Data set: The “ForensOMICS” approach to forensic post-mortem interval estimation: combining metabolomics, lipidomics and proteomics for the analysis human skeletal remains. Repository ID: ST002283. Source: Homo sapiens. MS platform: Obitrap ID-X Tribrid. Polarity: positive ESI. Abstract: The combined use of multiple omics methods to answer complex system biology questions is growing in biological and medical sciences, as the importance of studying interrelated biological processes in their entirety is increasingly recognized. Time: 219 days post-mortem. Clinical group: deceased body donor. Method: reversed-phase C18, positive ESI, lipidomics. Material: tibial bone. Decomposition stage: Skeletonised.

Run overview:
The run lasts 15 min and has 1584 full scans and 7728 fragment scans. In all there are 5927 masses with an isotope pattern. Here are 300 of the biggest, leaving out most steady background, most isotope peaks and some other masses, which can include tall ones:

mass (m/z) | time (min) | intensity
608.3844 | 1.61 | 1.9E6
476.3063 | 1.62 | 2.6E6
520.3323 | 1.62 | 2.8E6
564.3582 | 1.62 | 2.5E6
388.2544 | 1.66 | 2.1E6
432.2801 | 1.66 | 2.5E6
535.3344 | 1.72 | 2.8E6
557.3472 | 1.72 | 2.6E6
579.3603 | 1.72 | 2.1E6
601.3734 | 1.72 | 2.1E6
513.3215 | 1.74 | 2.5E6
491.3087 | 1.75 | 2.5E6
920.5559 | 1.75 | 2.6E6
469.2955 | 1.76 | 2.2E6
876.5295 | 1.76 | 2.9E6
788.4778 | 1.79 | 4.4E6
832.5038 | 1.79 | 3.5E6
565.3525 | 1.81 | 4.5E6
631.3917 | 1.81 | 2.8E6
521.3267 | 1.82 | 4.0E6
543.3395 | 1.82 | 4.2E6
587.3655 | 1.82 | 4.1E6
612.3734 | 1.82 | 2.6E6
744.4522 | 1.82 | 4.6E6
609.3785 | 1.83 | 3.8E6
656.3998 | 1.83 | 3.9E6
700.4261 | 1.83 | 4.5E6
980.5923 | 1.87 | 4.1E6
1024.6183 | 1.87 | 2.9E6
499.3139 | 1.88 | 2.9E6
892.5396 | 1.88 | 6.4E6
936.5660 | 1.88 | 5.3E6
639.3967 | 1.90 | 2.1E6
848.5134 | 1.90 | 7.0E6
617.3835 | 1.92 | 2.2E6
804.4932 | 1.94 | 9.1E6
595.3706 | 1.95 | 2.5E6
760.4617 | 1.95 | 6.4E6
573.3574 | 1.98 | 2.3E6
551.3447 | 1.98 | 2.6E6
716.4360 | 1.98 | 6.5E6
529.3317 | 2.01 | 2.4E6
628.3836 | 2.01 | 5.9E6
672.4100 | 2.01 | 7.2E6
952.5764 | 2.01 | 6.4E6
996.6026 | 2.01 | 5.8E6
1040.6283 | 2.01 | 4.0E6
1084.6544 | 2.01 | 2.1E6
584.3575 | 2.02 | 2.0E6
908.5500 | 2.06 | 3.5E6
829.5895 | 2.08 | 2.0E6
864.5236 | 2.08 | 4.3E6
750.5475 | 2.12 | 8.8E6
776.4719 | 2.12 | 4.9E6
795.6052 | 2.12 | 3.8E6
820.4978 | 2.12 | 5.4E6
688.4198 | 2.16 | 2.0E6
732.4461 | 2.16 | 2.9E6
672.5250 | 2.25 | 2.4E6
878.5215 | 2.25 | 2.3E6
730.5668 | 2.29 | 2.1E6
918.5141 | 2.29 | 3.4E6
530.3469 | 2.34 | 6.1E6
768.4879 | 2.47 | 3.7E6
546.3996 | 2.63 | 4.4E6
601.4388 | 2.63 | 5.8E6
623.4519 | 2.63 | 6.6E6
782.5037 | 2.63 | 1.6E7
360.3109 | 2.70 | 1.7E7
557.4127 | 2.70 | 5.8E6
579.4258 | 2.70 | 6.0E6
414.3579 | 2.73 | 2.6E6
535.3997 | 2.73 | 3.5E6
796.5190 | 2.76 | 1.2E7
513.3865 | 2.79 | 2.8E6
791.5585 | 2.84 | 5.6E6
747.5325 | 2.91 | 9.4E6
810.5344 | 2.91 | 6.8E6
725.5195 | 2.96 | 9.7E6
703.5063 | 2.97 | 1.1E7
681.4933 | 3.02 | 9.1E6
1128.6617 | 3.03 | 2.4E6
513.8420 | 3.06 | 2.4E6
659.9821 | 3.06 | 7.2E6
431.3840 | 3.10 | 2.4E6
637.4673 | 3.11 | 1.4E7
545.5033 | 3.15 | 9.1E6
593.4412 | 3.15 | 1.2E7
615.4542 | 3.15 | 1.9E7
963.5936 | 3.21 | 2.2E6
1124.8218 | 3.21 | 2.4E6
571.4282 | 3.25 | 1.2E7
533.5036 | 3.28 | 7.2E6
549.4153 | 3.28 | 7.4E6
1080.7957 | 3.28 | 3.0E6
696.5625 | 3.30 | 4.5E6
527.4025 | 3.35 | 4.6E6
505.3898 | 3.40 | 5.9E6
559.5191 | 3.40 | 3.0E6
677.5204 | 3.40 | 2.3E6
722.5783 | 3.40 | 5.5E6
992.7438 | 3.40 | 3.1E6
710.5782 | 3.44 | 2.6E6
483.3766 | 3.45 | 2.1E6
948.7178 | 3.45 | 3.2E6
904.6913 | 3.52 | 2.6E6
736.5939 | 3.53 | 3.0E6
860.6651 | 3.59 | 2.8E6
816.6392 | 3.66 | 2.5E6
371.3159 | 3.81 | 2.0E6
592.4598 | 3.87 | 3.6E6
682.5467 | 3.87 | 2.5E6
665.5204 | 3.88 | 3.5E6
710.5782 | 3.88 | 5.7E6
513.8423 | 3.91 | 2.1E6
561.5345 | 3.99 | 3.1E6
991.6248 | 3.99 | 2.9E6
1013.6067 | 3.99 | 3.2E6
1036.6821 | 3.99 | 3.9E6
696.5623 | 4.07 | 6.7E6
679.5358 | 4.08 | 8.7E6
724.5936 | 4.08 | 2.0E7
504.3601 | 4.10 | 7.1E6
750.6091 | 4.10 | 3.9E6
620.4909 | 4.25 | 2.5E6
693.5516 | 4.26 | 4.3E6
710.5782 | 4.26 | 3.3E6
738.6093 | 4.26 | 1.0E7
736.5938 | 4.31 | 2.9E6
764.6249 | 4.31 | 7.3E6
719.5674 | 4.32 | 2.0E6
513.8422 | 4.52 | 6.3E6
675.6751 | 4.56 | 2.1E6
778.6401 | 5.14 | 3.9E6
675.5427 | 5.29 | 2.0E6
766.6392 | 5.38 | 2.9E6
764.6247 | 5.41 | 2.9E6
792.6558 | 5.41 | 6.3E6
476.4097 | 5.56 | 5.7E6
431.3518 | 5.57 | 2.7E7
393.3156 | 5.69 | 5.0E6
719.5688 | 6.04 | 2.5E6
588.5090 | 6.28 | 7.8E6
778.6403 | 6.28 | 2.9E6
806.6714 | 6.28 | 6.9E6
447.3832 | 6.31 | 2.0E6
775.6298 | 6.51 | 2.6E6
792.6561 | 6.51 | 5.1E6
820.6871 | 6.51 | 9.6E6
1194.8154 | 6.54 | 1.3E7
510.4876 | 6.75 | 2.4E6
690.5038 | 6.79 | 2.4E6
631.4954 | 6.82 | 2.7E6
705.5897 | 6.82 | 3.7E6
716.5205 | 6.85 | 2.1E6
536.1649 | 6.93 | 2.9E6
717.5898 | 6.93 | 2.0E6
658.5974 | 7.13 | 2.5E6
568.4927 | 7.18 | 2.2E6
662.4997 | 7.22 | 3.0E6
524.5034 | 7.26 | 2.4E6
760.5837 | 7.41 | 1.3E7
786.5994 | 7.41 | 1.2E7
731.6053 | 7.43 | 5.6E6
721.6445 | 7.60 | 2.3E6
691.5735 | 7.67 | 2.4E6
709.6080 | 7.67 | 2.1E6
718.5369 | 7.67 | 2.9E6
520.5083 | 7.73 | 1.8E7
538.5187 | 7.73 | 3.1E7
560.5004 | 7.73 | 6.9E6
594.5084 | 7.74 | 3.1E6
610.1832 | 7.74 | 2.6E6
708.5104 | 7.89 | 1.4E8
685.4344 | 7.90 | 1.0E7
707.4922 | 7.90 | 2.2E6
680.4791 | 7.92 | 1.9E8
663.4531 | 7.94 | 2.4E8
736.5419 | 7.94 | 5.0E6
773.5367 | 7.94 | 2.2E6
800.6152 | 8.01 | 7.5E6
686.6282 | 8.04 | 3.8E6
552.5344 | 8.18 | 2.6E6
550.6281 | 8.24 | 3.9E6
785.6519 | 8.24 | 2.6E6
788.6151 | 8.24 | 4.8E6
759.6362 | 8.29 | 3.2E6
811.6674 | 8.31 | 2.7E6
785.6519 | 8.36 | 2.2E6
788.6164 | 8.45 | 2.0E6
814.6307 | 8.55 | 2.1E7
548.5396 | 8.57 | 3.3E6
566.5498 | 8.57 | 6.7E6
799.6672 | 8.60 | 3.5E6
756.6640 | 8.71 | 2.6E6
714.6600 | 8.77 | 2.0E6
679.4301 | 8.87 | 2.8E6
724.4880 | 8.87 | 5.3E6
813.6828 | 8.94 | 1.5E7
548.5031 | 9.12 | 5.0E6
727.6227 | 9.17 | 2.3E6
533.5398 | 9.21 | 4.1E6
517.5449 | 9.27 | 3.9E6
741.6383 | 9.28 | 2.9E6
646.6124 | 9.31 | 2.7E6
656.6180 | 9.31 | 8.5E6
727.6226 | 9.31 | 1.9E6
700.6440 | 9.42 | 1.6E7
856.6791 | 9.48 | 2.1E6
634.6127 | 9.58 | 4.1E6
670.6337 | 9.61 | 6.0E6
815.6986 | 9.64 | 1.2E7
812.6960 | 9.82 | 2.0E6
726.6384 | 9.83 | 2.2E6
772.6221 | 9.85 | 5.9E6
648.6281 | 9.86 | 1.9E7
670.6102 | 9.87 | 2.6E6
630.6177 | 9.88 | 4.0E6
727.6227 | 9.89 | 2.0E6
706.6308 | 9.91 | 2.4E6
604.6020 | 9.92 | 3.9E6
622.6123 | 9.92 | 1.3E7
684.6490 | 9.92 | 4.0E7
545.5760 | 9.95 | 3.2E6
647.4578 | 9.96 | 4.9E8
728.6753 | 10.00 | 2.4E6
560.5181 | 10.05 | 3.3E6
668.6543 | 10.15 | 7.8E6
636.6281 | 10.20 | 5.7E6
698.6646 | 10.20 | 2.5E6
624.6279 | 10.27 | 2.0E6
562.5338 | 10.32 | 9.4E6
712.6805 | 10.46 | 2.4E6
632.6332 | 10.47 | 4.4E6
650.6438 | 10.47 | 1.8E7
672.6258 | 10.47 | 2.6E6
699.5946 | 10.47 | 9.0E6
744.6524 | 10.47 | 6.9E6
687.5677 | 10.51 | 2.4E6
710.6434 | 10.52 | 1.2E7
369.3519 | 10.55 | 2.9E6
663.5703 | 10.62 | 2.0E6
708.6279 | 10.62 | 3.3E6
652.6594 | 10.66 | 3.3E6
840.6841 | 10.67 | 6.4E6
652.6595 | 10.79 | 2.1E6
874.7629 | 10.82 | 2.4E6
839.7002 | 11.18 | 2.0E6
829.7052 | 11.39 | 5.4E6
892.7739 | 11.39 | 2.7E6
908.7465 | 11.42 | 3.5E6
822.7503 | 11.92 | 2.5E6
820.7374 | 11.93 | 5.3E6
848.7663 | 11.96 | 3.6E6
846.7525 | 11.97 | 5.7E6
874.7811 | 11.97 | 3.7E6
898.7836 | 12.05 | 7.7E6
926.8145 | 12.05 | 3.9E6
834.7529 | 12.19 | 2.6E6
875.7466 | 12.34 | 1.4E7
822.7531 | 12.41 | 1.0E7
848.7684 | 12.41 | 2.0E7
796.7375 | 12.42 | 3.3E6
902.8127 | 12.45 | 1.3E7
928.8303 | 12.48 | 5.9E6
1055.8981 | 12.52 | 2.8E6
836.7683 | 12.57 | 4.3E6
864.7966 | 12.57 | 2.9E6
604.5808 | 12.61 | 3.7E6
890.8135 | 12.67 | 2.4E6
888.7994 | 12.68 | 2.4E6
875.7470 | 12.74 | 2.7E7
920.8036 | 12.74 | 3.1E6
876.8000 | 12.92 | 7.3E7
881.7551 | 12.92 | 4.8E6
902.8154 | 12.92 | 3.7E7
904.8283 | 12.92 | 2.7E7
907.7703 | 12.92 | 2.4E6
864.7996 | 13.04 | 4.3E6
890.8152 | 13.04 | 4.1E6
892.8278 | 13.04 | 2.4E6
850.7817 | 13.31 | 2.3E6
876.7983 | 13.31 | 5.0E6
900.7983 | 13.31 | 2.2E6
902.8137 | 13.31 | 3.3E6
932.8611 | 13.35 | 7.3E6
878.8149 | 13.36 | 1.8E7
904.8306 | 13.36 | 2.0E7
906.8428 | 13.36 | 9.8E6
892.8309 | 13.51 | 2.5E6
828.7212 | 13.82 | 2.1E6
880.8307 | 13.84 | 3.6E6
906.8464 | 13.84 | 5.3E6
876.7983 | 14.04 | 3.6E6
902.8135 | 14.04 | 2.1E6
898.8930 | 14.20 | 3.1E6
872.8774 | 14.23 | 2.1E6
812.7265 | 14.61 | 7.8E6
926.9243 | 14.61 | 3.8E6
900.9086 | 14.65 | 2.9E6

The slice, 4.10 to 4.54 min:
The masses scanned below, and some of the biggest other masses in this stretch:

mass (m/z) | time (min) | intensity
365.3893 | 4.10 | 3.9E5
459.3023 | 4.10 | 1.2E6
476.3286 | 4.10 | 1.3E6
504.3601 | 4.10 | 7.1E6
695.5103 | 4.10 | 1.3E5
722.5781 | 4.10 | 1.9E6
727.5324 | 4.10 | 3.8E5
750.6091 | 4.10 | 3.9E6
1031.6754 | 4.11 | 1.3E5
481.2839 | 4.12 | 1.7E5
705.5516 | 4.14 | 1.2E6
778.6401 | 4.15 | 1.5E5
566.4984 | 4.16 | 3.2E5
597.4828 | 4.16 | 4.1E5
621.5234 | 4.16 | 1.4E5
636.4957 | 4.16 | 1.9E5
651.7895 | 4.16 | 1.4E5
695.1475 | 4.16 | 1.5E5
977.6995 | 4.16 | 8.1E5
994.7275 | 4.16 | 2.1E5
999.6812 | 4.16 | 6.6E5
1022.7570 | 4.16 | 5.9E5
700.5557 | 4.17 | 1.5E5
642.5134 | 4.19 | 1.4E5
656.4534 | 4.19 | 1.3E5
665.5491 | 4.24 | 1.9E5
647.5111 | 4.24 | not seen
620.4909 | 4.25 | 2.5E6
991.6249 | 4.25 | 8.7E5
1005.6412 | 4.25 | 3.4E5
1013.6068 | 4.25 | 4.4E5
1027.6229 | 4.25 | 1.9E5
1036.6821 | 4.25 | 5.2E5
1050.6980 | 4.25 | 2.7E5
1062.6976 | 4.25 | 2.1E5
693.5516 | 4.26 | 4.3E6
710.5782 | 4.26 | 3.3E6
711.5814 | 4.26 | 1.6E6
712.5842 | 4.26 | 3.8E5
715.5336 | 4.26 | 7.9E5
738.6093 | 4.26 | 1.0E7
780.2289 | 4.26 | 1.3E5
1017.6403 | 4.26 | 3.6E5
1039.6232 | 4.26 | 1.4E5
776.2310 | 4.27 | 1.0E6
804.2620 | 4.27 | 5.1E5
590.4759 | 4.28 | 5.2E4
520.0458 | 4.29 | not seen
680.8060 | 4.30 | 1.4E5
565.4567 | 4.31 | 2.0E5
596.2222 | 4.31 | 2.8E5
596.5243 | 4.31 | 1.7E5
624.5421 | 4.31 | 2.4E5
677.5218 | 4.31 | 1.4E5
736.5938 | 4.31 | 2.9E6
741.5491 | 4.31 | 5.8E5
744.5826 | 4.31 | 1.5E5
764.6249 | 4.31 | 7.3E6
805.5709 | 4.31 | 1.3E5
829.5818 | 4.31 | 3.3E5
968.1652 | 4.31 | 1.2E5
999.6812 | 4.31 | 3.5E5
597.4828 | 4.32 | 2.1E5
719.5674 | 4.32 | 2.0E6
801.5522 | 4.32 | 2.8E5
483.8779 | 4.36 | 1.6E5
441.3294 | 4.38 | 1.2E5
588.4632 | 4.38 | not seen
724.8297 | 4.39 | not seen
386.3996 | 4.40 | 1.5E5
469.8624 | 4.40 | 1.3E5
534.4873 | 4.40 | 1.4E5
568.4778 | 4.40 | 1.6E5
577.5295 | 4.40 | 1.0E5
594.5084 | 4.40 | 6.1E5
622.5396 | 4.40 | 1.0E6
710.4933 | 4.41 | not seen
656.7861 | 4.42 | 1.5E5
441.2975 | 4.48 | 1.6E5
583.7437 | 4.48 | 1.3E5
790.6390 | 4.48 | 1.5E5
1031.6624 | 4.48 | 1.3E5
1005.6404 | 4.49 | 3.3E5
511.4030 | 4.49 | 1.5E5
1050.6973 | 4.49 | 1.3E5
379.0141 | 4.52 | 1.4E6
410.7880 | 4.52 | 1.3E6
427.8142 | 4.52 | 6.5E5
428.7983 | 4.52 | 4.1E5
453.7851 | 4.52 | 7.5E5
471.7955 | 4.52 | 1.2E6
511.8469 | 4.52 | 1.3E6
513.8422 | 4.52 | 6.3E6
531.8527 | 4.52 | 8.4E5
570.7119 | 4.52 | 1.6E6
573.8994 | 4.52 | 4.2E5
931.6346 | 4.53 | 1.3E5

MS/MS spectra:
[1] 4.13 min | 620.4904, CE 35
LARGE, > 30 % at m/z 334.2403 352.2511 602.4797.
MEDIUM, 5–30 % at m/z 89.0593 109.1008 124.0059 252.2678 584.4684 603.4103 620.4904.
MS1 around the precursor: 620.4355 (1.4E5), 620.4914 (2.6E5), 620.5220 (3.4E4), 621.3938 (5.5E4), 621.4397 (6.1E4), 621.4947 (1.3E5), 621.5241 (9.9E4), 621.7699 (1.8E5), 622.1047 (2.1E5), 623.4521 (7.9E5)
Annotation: Likely formula C34H69NO6S ([M+H]+, ion C34H70NO6S+). Estimated probability 0.92. Class: Fatty Acyls.
Chance of each structure for C34H69NO6S [M+H]+: Sulfobacin A, CC(C)CCCCCCCCCCCC(O)CC(=O)NC(CS(=O)(=O)O)C(O)CCCCCCCCCCCC(C)C: 54% | CCCCCCCCCCCCCCCC(O)C(=O)NC(CS(=O)(=O)O)C(O)CCCCCCCCCCCCCC: 9% | other: 37%
Assigned peaks: 109.1008: C8H13+ | 124.0059: C2H6NO3S+ | 252.2678: C17H34N+ | 334.2403: C17H36NO3S+ | 352.2511: C17H38NO4S+ | 584.4684: C34H66NO4S+ loss of 2 H2O | 602.4797: C34H68NO5S+ loss of H2O | 620.4904: C34H70NO6S+ precursor

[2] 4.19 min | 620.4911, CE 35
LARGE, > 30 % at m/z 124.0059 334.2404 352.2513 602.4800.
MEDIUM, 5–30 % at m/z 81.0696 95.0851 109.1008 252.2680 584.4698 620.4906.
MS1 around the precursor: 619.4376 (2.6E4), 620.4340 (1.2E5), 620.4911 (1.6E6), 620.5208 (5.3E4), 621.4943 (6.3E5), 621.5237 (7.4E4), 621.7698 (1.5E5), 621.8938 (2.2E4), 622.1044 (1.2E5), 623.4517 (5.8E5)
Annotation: Likely formula C34H69NO6S ([M+H]+, ion C34H70NO6S+). Estimated probability 0.94. Class: Fatty Acyls.
Chance of each structure for C34H69NO6S [M+H]+: Sulfobacin A, CC(C)CCCCCCCCCCCC(O)CC(=O)NC(CS(=O)(=O)O)C(O)CCCCCCCCCCCC(C)C: 54% | CCCCCCCCCCCCCCCC(O)C(=O)NC(CS(=O)(=O)O)C(O)CCCCCCCCCCCCCC: 9% | other: 37%
Assigned peaks: 81.0696: C6H9+ | 95.0851: C7H11+ | 109.1008: C8H13+ | 124.0059: C2H6NO3S+ | 252.2680: C17H34N+ | 334.2404: C17H36NO3S+ | 352.2513: C17H38NO4S+ | 584.4698: C34H66NO4S+ loss of 2 H2O | 602.4800: C34H68NO5S+ loss of H2O | 620.4906: C34H70NO6S+ precursor

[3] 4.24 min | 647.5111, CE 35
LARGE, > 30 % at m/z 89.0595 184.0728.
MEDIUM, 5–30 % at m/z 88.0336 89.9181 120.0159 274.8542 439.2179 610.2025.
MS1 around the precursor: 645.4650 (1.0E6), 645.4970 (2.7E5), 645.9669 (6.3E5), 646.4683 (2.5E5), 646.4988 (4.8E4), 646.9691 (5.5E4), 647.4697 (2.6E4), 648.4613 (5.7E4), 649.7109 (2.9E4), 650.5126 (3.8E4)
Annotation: Lipid: SM 30:1;O2 (C35H71N2O6P, [M+H]+).
Assigned peaks: 184.0728: C5H15NO4P+

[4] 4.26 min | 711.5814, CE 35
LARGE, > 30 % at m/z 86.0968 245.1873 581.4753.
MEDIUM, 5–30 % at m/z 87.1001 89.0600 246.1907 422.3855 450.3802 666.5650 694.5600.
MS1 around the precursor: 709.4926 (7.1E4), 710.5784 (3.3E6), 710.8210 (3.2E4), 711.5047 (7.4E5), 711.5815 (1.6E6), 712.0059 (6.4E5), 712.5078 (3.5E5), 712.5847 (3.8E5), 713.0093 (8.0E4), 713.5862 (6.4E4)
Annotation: Fragments with one fitting formula: 89.0600 C4H9O2+, 86.0968 C5H12N+. Commonly read as 89.0600 (polyethylene glycol unit), 86.0968 (leucine or isoleucine immonium), though other structures fit.

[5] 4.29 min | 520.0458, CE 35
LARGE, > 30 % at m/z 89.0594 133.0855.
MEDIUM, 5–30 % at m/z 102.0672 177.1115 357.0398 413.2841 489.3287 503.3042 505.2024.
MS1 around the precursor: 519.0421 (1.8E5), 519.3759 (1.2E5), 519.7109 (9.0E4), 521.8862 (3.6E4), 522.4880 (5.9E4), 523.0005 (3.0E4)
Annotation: Fragments with one fitting formula: 89.0594 C4H9O2+. Commonly read as 89.0594 (polyethylene glycol unit), though other structures fit.

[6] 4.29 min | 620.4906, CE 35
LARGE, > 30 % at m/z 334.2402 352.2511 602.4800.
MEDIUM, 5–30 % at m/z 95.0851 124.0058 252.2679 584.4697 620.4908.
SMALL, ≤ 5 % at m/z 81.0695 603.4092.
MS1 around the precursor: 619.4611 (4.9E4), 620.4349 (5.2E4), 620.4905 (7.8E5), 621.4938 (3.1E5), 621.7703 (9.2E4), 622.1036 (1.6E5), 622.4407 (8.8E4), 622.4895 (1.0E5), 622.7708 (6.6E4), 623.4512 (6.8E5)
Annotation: Likely formula C34H69NO6S ([M+H]+, ion C34H70NO6S+). Estimated probability 0.93. Class: Fatty Acyls.
Chance of each structure for C34H69NO6S [M+H]+: Sulfobacin A, CC(C)CCCCCCCCCCCC(O)CC(=O)NC(CS(=O)(=O)O)C(O)CCCCCCCCCCCC(C)C: 54% | CCCCCCCCCCCCCCCC(O)C(=O)NC(CS(=O)(=O)O)C(O)CCCCCCCCCCCCCC: 9% | other: 37%
Assigned peaks: 81.0695: C6H9+ | 95.0851: C7H11+ | 124.0058: C2H6NO3S+ | 252.2679: C17H34N+ | 334.2402: C17H36NO3S+ | 352.2511: C17H38NO4S+ | 584.4697: C34H66NO4S+ loss of 2 H2O | 602.4800: C34H68NO5S+ loss of H2O | 620.4908: C34H70NO6S+ precursor

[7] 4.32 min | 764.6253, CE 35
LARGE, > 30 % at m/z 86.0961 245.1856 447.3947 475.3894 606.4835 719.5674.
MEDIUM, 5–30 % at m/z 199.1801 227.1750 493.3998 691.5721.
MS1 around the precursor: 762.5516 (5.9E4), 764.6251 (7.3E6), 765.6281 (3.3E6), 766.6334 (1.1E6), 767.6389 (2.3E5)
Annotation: Precursor loses C2H7N to 719.5674. Fragments with one fitting formula: 86.0961 C5H12N+. Commonly read as 86.0961 (leucine or isoleucine immonium), though other structures fit.

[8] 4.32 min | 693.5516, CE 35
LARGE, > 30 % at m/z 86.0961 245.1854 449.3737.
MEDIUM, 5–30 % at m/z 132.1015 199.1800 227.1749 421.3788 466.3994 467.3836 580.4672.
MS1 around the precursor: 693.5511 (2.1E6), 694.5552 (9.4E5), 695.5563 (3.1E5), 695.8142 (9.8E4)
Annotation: Likely formula C39H72N4O6 ([M+H]+, ion C39H73N4O6+). Estimated probability 0.93. Class: Peptidomimetics.
Assigned peaks: 86.0961: C5H12N+ | 132.1015: C6H14NO2+ | 199.1800: C11H23N2O+ | 227.1749: C12H23N2O2+ | 245.1854: C12H25N2O3+ | 421.3788: C26H49N2O2+ | 449.3737: C27H49N2O3+ | 466.3994: C27H52N3O3+ | 467.3836: C27H51N2O4+ | 580.4672: C33H62N3O5+

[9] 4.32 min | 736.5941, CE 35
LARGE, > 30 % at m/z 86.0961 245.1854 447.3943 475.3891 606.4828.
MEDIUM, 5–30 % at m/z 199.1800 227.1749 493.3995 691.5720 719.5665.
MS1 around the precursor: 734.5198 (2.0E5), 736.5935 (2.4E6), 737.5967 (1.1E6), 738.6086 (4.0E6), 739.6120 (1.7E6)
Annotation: Precursor loses NH3 to 719.5665, CH3NO to 691.5720. Fragments with one fitting formula: 86.0961 C5H12N+. Commonly read as 86.0961 (leucine or isoleucine immonium), though other structures fit.

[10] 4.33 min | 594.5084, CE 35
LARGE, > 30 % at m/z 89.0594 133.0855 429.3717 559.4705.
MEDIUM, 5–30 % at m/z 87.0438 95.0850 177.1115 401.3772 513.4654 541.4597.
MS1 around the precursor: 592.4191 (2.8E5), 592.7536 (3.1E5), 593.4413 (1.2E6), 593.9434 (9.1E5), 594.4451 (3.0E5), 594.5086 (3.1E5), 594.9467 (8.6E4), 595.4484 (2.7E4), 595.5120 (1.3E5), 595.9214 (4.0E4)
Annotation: Likely formula C36H64O5 ([M+NH4]+, ion C36H68NO5+). Estimated probability 0.93.
Assigned peaks: 87.0438: C4H7O2+ | 95.0850: C7H11+ | 401.3772: C28H49O+ | 513.4654: C35H61O2+ | 541.4597: C36H61O3+ loss of 2 H2O + NH3 | 559.4705: C36H63O4+ loss of H2O + NH3

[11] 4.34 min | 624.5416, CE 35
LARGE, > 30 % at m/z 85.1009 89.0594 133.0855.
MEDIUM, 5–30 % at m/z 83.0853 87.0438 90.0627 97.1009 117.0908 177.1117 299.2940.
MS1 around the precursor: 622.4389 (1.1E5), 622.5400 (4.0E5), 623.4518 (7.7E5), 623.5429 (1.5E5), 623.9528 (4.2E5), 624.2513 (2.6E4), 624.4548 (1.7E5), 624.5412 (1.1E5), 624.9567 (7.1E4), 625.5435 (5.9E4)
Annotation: Likely formula C34H70O8 ([M+NH4]+, ion C34H74NO8+). Estimated probability 0.88. Class: Organooxygen compounds. The spectrum may be mixed.
Assigned peaks: 83.0853: C6H11+ | 85.1009: C6H13+ | 87.0438: C4H7O2+ | 97.1009: C7H13+ | 117.0908: C6H13O2+ | 299.2940: C19H39O2+

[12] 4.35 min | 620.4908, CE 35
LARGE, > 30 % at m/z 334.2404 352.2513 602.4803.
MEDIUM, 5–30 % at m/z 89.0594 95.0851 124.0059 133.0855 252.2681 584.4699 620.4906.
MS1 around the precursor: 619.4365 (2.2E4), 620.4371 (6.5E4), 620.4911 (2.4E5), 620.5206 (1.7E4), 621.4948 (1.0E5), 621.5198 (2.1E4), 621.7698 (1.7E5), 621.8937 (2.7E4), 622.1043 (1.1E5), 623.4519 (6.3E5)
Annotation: Likely formula C34H69NO6S ([M+H]+, ion C34H70NO6S+). Estimated probability 0.87.
Chance of each structure for C34H69NO6S [M+H]+: Sulfobacin A, CC(C)CCCCCCCCCCCC(O)CC(=O)NC(CS(=O)(=O)O)C(O)CCCCCCCCCCCC(C)C: 54% | CCCCCCCCCCCCCCCC(O)C(=O)NC(CS(=O)(=O)O)C(O)CCCCCCCCCCCCCC: 9% | other: 37%
Assigned peaks: 95.0851: C7H11+ | 124.0059: C2H6NO3S+ | 252.2681: C17H34N+ | 334.2404: C17H36NO3S+ | 352.2513: C17H38NO4S+ | 584.4699: C34H66NO4S+ loss of 2 H2O | 602.4803: C34H68NO5S+ loss of H2O | 620.4906: C34H70NO6S+ precursor

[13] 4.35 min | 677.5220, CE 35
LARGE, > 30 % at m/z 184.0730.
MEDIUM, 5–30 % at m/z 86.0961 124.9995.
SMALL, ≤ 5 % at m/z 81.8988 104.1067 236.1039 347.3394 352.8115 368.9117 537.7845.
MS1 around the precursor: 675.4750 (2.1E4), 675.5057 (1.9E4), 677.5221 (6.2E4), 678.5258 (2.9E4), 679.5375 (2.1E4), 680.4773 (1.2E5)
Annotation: Tentatively the lipid LPC 28:2 or its isomer PC O-28:2 (C36H70NO7P, [M+NH4]+). Estimated probability 0.62.
Assigned peaks: 86.0961: C5H12N+ | 124.9995: C2H6O4P+ | 184.0730: C5H15NO4P+

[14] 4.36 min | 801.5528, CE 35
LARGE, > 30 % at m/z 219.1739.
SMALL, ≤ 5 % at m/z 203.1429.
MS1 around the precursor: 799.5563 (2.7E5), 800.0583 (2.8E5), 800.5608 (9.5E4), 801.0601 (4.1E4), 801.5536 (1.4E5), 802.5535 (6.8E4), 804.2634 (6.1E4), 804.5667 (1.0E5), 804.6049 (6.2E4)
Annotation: Ion formula probably C48H73N4O6+. Estimated probability 0.64.
Assigned peaks: 219.1739: C15H23O+

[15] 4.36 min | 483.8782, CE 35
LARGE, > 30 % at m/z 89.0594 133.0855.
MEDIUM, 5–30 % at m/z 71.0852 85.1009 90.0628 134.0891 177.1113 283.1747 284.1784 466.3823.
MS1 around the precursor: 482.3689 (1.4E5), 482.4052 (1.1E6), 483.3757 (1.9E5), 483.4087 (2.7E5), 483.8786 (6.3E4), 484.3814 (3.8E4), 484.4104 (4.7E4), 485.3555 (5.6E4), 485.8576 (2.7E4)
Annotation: Fragments with one fitting formula: 89.0594 C4H9O2+, 85.1009 C6H13+, 71.0852 C5H11+. Commonly read as 89.0594 (polyethylene glycol unit), though other structures fit. The spectrum may be mixed.

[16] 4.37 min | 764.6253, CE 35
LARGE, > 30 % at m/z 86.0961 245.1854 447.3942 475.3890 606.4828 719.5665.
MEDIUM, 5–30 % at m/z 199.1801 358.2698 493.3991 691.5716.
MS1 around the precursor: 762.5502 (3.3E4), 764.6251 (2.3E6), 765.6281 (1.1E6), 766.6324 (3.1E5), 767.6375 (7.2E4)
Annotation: Precursor loses C2H7N to 719.5665. Fragments with one fitting formula: 86.0961 C5H12N+. Commonly read as 86.0961 (leucine or isoleucine immonium), though other structures fit.

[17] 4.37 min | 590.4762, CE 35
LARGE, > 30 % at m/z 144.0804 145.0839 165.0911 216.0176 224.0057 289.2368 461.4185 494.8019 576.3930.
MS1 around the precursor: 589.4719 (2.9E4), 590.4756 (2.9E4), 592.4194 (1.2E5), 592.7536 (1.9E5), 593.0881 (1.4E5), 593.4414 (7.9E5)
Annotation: Ion formula probably C36H64NO5+.

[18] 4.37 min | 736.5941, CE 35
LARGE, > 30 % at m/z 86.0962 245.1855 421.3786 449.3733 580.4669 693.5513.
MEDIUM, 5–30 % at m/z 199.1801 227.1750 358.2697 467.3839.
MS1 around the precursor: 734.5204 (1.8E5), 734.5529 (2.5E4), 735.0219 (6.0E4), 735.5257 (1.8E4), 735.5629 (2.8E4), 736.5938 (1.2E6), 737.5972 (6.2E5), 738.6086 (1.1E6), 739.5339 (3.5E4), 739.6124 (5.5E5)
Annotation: Fragments with one fitting formula: 86.0962 C5H12N+. Commonly read as 86.0962 (leucine or isoleucine immonium), though other structures fit.

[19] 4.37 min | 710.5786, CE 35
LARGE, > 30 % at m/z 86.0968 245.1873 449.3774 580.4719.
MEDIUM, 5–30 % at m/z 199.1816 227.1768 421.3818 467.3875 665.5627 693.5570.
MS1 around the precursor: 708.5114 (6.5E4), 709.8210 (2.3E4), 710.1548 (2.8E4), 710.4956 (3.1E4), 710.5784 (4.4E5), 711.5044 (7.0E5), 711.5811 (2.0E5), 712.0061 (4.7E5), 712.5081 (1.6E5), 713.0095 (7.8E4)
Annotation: Appears at about the same time as scan 8, and together they fit one molecule, C39H72N4O6, as [M+H]+ there and [M+NH4]+ here. That would make the ion C39H76N5O6+.
Assigned peaks: 86.0968: C5H12N+ | 245.1873: C15H23N3+•

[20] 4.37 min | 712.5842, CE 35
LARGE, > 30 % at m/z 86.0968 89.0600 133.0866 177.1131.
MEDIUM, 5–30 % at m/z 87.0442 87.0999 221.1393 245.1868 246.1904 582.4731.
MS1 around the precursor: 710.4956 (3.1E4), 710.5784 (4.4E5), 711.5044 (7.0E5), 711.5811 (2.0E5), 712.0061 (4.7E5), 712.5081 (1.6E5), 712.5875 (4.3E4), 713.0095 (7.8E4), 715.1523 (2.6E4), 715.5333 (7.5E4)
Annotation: Fragments with one fitting formula: 89.0600 C4H9O2+, 87.0442 C4H7O2+, 86.0968 C5H12N+. Commonly read as 89.0600 (polyethylene glycol unit), 86.0968 (leucine or isoleucine immonium), though other structures fit. The spectrum may be mixed.

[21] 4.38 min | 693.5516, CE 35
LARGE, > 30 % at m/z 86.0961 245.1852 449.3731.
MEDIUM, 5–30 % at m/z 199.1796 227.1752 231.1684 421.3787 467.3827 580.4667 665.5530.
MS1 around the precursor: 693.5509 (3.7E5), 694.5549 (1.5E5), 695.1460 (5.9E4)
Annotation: Likely formula C39H72N4O6 ([M+H]+, ion C39H73N4O6+). Estimated probability 0.93. Class: Peptidomimetics.
Assigned peaks: 86.0961: C5H12N+ | 199.1796: C11H23N2O+ | 227.1752: C12H23N2O2+ | 245.1852: C12H25N2O3+ | 421.3787: C26H49N2O2+ | 449.3731: C27H49N2O3+ | 467.3827: C27H51N2O4+ | 580.4667: C33H62N3O5+ | 665.5530: C38H73N4O5+ loss of CO

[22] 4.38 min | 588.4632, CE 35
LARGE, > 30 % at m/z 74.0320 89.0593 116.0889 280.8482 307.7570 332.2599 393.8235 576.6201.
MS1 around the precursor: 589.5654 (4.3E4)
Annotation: Ion formula probably C36H62NO5+. A better scan would help confirm this. Some main peaks are unassigned, so the spectrum may be mixed.

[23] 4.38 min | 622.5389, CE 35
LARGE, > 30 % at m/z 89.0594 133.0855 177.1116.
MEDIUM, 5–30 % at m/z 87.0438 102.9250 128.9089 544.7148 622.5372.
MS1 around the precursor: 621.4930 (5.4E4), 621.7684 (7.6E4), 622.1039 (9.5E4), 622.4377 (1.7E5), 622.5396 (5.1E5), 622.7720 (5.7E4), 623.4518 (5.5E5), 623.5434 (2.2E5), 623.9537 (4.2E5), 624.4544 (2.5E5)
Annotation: Fragments with one fitting formula: 89.0594 C4H9O2+, 87.0438 C4H7O2+. Commonly read as 89.0594 (polyethylene glycol unit), though other structures fit.

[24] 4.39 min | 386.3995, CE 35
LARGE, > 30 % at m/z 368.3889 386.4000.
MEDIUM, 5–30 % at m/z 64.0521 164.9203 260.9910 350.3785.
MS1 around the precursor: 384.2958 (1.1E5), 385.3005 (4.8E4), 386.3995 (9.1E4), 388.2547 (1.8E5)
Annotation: Ion formula probably C24H52NO2+. Estimated probability 0.88.
Chance of each structure for C24H51NO2 [M+H]+: 22-(2-hydroxyethylamino)docosan-1-ol, OCCCCCCCCCCCCCCCCCCCCCCNCCO: 10% | other: 90%
Assigned peaks: 368.3889: C24H50NO+ loss of H2O | 386.4000: C24H52NO2+ precursor

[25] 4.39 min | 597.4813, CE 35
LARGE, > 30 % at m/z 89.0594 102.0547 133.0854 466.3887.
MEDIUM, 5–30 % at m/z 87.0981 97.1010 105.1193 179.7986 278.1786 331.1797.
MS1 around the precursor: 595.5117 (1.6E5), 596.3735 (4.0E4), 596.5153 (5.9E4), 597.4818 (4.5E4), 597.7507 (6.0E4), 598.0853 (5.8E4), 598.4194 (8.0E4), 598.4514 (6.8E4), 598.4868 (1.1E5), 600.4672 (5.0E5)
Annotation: Fragments with one fitting formula: 102.0547 C4H8NO2+, 97.1010 C7H13+, 89.0594 C4H9O2+. Commonly read as 89.0594 (polyethylene glycol unit), though other structures fit. The spectrum may be mixed.

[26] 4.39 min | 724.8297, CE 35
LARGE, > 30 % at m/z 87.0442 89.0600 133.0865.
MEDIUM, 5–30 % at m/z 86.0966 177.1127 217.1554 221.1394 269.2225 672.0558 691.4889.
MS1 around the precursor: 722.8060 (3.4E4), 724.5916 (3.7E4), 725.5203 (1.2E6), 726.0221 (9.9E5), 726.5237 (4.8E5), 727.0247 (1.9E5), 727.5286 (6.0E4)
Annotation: Fragments with one fitting formula: 89.0600 C4H9O2+, 87.0442 C4H7O2+, 86.0966 C5H12N+. Commonly read as 89.0600 (polyethylene glycol unit), 86.0966 (leucine or isoleucine immonium), though other structures fit.

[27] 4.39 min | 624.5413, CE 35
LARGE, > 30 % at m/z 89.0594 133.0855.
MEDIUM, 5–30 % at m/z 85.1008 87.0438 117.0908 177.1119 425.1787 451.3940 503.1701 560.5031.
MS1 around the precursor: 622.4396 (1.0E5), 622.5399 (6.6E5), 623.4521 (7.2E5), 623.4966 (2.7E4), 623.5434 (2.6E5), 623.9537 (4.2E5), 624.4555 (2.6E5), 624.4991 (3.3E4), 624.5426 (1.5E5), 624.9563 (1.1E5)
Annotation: Likely formula C34H70O8 ([M+NH4]+, ion C34H74NO8+). Estimated probability 0.87. The spectrum may be mixed.
Assigned peaks: 85.1008: C6H13+ | 87.0438: C4H7O2+ | 117.0908: C6H13O2+

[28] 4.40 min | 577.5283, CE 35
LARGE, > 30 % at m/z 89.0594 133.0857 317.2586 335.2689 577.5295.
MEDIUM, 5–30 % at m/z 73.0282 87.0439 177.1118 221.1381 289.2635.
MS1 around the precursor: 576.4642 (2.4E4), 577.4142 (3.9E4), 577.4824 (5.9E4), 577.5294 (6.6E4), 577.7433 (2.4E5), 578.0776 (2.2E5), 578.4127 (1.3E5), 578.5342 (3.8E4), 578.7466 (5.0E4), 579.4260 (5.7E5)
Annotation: Fragments with one fitting formula: 89.0594 C4H9O2+, 87.0439 C4H7O2+, 73.0282 C3H5O2+. Commonly read as 89.0594 (polyethylene glycol unit), though other structures fit. The spectrum may be mixed.

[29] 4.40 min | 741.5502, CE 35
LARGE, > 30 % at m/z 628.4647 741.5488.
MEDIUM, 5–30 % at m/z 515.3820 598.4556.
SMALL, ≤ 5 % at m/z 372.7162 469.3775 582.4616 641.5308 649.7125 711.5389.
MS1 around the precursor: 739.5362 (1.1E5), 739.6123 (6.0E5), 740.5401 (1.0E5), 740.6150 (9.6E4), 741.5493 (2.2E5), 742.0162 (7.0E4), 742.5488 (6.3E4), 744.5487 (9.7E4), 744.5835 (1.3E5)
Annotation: Precursor loses CH2O to 711.5389.

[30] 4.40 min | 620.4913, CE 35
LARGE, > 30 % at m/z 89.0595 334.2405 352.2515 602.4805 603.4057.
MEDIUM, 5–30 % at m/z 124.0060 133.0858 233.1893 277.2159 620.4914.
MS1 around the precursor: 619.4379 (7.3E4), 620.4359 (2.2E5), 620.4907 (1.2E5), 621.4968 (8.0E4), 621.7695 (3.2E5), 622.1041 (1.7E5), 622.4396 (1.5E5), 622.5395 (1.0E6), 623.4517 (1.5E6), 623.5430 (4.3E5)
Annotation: Likely formula C34H69NO6S ([M+H]+, ion C34H70NO6S+). Estimated probability 0.93. Class: Fatty Acyls.
Assigned peaks: 124.0060: C2H6NO3S+ | 233.1893: C16H25O+ | 277.2159: C18H29O2+ | 334.2405: C17H36NO3S+ | 352.2515: C17H38NO4S+ | 602.4805: C34H68NO5S+ loss of H2O | 620.4914: C34H70NO6S+ precursor

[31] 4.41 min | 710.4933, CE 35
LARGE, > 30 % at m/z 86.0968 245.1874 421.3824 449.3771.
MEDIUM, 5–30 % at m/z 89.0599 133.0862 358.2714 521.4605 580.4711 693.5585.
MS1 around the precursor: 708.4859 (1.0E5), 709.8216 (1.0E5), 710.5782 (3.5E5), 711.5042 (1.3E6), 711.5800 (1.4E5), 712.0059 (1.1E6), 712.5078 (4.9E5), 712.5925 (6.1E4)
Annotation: Fragments with one fitting formula: 89.0599 C4H9O2+, 86.0968 C5H12N+. Commonly read as 89.0599 (polyethylene glycol unit), 86.0968 (leucine or isoleucine immonium), though other structures fit.

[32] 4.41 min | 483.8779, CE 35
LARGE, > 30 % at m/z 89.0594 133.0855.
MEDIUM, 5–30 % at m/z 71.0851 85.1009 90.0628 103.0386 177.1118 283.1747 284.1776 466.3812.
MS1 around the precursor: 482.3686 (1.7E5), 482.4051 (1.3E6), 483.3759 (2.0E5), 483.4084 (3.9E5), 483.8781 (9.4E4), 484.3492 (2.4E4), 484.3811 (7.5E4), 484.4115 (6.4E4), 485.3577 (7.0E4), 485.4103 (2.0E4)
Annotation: Fragments with one fitting formula: 103.0386 C4H7O3+, 89.0594 C4H9O2+, 85.1009 C6H13+, 71.0851 C5H11+. Commonly read as 89.0594 (polyethylene glycol unit), though other structures fit. The spectrum may be mixed.

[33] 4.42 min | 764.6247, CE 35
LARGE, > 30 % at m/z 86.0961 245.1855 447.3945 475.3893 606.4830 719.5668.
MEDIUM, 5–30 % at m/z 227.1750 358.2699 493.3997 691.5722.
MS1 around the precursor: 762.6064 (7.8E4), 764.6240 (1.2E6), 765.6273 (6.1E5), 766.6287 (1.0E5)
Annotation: Precursor loses C2H7N to 719.5668. Fragments with one fitting formula: 86.0961 C5H12N+. Commonly read as 86.0961 (leucine or isoleucine immonium), though other structures fit.

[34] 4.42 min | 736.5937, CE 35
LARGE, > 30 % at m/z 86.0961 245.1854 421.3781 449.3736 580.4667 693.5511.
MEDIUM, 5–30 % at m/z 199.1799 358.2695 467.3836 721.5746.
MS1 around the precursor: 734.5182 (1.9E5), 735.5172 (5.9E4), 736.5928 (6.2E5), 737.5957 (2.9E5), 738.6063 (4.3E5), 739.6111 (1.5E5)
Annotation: Ion formula probably C39H83N3O7P+. Another ion of the same compound would help confirm this. Estimated probability 0.53.
Assigned peaks: 86.0961: C5H12N+ | 199.1799: C11H23N2O+ | 245.1854: C12H25N2O3+ | 358.2695: C18H36N3O4+ | 449.3736: C25H54O4P+ | 467.3836: C25H56O5P+ | 580.4667: C31H67NO6P+ | 693.5511: C37H78N2O7P+ loss of C2H5N

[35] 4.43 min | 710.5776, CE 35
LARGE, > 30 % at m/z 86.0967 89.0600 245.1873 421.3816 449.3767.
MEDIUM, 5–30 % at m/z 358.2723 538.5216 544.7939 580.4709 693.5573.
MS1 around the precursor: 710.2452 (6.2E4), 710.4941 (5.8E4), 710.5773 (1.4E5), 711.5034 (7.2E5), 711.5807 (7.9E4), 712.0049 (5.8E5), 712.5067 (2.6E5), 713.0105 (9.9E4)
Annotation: Appears at about the same time as scan 8, and the two masses fit one molecule, C39H72N4O6, as [M+H]+ there and [M+NH4]+ here. The ion is then C39H76N5O6+.
Assigned peaks: 86.0967: C5H12N+ | 245.1873: C15H23N3+• | 358.2723: C23H36NO2+ | 538.5216: C37H66N2+•

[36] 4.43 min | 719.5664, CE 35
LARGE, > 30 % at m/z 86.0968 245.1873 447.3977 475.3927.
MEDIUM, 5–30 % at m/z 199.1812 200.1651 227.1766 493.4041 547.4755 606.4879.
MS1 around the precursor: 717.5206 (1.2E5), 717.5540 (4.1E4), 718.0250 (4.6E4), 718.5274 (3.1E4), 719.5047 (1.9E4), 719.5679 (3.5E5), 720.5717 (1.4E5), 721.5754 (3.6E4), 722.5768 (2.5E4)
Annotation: Comes out with scan 34, and the two masses fit one molecule, C39H79N2O7P, as [M+NH4]+ there and [M+H]+ here. So this ion is probably C39H80N2O7P+.

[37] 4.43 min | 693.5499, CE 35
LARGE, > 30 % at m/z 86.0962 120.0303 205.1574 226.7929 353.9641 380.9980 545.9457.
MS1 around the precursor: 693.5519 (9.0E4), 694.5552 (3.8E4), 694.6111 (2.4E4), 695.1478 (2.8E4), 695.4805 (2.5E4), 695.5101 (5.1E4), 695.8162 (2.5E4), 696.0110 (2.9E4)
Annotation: The ion is C39H73N4O6+. A better scan would help confirm this.

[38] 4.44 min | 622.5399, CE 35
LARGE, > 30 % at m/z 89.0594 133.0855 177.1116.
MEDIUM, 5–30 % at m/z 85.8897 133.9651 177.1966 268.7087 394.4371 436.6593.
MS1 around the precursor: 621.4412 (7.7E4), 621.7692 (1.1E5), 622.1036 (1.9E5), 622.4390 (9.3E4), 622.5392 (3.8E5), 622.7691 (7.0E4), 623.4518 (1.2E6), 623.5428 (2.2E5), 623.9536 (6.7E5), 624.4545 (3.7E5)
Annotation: Fragments with one fitting formula: 89.0594 C4H9O2+. Commonly read as 89.0594 (polyethylene glycol unit), though other structures fit.

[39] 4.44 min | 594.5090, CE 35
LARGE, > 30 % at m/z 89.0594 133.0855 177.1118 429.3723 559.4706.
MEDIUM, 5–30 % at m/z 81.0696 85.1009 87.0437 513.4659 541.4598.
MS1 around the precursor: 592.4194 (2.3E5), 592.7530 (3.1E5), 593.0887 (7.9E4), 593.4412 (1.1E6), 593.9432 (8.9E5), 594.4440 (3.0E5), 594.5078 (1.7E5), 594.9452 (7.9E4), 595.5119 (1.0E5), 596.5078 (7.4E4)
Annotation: Likely formula C36H64O5 ([M+NH4]+, ion C36H68NO5+). Estimated probability 0.92.
Assigned peaks: 81.0696: C6H9+ | 85.1009: C6H13+ | 87.0437: C4H7O2+ | 513.4659: C35H61O2+ | 541.4598: C36H61O3+ loss of 2 H2O + NH3 | 559.4706: C36H63O4+ loss of H2O + NH3

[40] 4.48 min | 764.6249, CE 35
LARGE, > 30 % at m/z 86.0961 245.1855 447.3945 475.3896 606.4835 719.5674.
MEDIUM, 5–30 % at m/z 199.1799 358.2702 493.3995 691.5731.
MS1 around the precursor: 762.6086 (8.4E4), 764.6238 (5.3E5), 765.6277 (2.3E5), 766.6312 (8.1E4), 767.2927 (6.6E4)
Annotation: Precursor loses C2H7N to 719.5674. Fragments with one fitting formula: 86.0961 C5H12N+. Commonly read as 86.0961 (leucine or isoleucine immonium), though other structures fit.

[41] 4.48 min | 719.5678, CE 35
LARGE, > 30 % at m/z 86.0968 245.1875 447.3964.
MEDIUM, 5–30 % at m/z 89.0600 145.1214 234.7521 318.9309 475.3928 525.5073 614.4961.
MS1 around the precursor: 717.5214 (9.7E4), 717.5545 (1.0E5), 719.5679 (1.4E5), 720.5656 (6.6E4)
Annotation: Elutes with scan 34, and together they fit one molecule, C39H79N2O7P, as [M+NH4]+ there and [M+H]+ here. The ion is then C39H80N2O7P+.
Assigned peaks: 86.0968: C5H12N+ | 145.1214: C8H17O2+ | 447.3964: C26H56O3P+

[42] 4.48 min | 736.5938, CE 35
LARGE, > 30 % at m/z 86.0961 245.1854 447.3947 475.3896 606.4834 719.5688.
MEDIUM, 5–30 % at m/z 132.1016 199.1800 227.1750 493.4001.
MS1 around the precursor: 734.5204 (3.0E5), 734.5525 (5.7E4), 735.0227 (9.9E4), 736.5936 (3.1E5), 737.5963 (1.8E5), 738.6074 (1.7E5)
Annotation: Ion formula probably C39H83N3O7P+. Another ion of the same compound would help confirm this. Estimated probability 0.64.
Assigned peaks: 86.0961: C5H12N+ | 132.1016: C6H14NO2+ | 199.1800: C11H23N2O+ | 227.1750: C12H23N2O2+ | 245.1854: C12H25N2O3+ | 447.3947: C26H56O3P+ | 475.3896: C27H56O4P+ | 493.4001: C27H58O5P+ | 606.4834: C33H69NO6P+ | 719.5688: C39H80N2O7P+ loss of NH3

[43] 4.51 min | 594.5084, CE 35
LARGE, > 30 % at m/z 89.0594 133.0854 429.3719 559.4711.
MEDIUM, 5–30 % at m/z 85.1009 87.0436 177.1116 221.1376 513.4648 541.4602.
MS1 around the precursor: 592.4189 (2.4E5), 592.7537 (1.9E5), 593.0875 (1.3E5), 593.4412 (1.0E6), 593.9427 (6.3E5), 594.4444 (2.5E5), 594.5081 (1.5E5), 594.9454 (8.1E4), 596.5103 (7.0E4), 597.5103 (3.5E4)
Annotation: Likely formula C36H64O5 ([M+NH4]+, ion C36H68NO5+). Estimated probability 0.91.
Assigned peaks: 85.1009: C6H13+ | 87.0436: C4H7O2+ | 513.4648: C35H61O2+ | 541.4602: C36H61O3+ loss of 2 H2O + NH3 | 559.4711: C36H63O4+ loss of H2O + NH3

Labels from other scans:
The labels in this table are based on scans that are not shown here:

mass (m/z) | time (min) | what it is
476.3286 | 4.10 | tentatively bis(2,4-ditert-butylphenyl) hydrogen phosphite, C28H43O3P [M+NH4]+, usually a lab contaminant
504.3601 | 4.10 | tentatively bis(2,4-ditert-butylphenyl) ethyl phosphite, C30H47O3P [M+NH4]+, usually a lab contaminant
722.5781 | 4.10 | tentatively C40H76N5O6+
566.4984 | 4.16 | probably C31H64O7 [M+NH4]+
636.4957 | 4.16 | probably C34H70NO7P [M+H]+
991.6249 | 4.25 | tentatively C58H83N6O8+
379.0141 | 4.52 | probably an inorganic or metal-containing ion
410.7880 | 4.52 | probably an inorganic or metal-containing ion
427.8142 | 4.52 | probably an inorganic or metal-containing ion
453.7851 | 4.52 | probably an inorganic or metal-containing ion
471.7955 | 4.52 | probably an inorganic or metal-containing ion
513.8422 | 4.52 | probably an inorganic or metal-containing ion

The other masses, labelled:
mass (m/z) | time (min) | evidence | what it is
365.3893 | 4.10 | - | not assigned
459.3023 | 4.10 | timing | probably [M+H]+ of the molecule that gives 476.3286 (C28H43O3P), usually a lab contaminant
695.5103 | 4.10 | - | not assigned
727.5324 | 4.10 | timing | probably [M+Na]+ of the molecule that gives 722.5781 (tentatively C40H72N4O6)
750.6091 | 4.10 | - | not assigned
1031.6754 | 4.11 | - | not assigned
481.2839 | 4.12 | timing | probably [M+Na]+ of the molecule that gives 476.3286 (C28H43O3P), usually a lab contaminant
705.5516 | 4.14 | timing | probably [M+H]+ of the molecule that gives 722.5781 (tentatively C40H72N4O6)
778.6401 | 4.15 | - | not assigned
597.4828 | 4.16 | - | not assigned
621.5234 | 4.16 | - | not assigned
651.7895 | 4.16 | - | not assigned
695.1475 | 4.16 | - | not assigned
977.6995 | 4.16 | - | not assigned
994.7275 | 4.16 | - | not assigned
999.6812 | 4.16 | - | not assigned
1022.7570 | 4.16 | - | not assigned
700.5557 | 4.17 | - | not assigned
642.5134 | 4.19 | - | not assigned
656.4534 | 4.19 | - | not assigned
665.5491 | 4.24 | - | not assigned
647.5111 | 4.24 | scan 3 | SM 30:1;O2, C35H71N2O6P [M+H]+ (not in the survey scan, so doubtful)
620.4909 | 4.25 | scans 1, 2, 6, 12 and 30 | probably C34H69NO6S [M+H]+
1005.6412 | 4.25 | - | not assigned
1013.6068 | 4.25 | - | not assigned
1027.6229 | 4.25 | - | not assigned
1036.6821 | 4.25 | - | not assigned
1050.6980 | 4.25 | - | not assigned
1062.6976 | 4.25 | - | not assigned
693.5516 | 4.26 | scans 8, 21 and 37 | probably C39H72N4O6 [M+H]+
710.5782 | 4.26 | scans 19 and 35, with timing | probably [M+NH4]+ of the molecule that gives 693.5516 (C39H72N4O6)
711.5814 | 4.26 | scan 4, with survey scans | probably an isotope peak of 710.5782
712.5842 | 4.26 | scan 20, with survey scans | probably an isotope peak of 710.5782
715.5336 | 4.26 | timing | probably [M+Na]+ of the molecule that gives 693.5516 (C39H72N4O6)
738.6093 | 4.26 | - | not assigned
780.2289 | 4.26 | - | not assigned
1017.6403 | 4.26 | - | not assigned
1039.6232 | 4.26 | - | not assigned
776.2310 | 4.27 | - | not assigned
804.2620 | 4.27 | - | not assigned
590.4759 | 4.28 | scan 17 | tentatively C36H64NO5+
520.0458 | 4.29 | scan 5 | not assigned
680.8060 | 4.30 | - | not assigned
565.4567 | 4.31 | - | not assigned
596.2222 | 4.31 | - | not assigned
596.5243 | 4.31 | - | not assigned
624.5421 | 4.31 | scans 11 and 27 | probably C34H70O8 [M+NH4]+ (the spectrum may be mixed)
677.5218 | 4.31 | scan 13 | tentatively LPC 28:2 or its isomer PC O-28:2, C36H70NO7P [M+NH4]+
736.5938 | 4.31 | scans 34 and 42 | tentatively C39H83N3O7P+, which with 719.5674 and 741.5491 fits [M+NH4]+ of C39H79N2O7P
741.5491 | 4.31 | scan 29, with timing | probably [M+Na]+ of the molecule that gives 736.5938 (tentatively C39H79N2O7P)
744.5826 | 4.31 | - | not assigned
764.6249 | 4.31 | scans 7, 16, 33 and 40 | not assigned
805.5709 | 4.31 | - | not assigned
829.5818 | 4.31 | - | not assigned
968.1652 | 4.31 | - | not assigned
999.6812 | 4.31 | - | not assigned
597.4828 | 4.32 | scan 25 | not assigned
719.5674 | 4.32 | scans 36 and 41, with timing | probably [M+H]+ of the molecule that gives 736.5938 (tentatively C39H79N2O7P)
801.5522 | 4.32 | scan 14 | tentatively C48H73N4O6+
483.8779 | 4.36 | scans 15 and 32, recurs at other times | not assigned (perhaps background, or a peak's tail)
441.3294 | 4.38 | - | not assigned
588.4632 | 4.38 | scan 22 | tentatively C36H62NO5+ (the spectrum may be mixed) (not in the survey scan, so doubtful)
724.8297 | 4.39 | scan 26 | not assigned
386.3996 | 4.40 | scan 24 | tentatively C24H52NO2+
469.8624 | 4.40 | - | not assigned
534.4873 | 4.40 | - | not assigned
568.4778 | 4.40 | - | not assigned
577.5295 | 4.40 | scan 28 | not assigned
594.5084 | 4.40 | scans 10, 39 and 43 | probably C36H64O5 [M+NH4]+
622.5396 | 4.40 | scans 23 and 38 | not assigned
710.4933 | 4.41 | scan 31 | not assigned
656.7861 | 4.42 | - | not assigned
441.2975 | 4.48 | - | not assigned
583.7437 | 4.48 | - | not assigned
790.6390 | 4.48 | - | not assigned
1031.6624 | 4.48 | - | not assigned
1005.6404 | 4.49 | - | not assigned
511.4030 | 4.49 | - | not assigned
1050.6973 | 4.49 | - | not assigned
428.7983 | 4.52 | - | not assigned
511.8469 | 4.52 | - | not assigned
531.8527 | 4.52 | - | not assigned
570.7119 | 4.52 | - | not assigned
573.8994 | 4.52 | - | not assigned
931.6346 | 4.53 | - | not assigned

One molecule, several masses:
- At 4.10 min, 3 masses probably come from one molecule, tentatively bis(2,4-ditert-butylphenyl) hydrogen phosphite (C28H43O3P), usually a lab contaminant: 476.3286 [M+NH4]+, 459.3023 [M+H]+ and 481.2839 [M+Na]+.
- At 4.10 min, 3 masses probably come from one molecule, C40H72N4O6: 722.5781 [M+NH4]+, 705.5516 [M+H]+ and 727.5324 [M+Na]+.
- At 4.26 min, 3 masses probably come from one molecule, C39H72N4O6: 693.5516 [M+H]+, 715.5336 [M+Na]+ and 710.5782 [M+NH4]+.
- At 4.31 min, 3 masses probably come from one molecule, C39H79N2O7P: 736.5938 [M+NH4]+, 719.5674 [M+H]+ and 741.5491 [M+Na]+.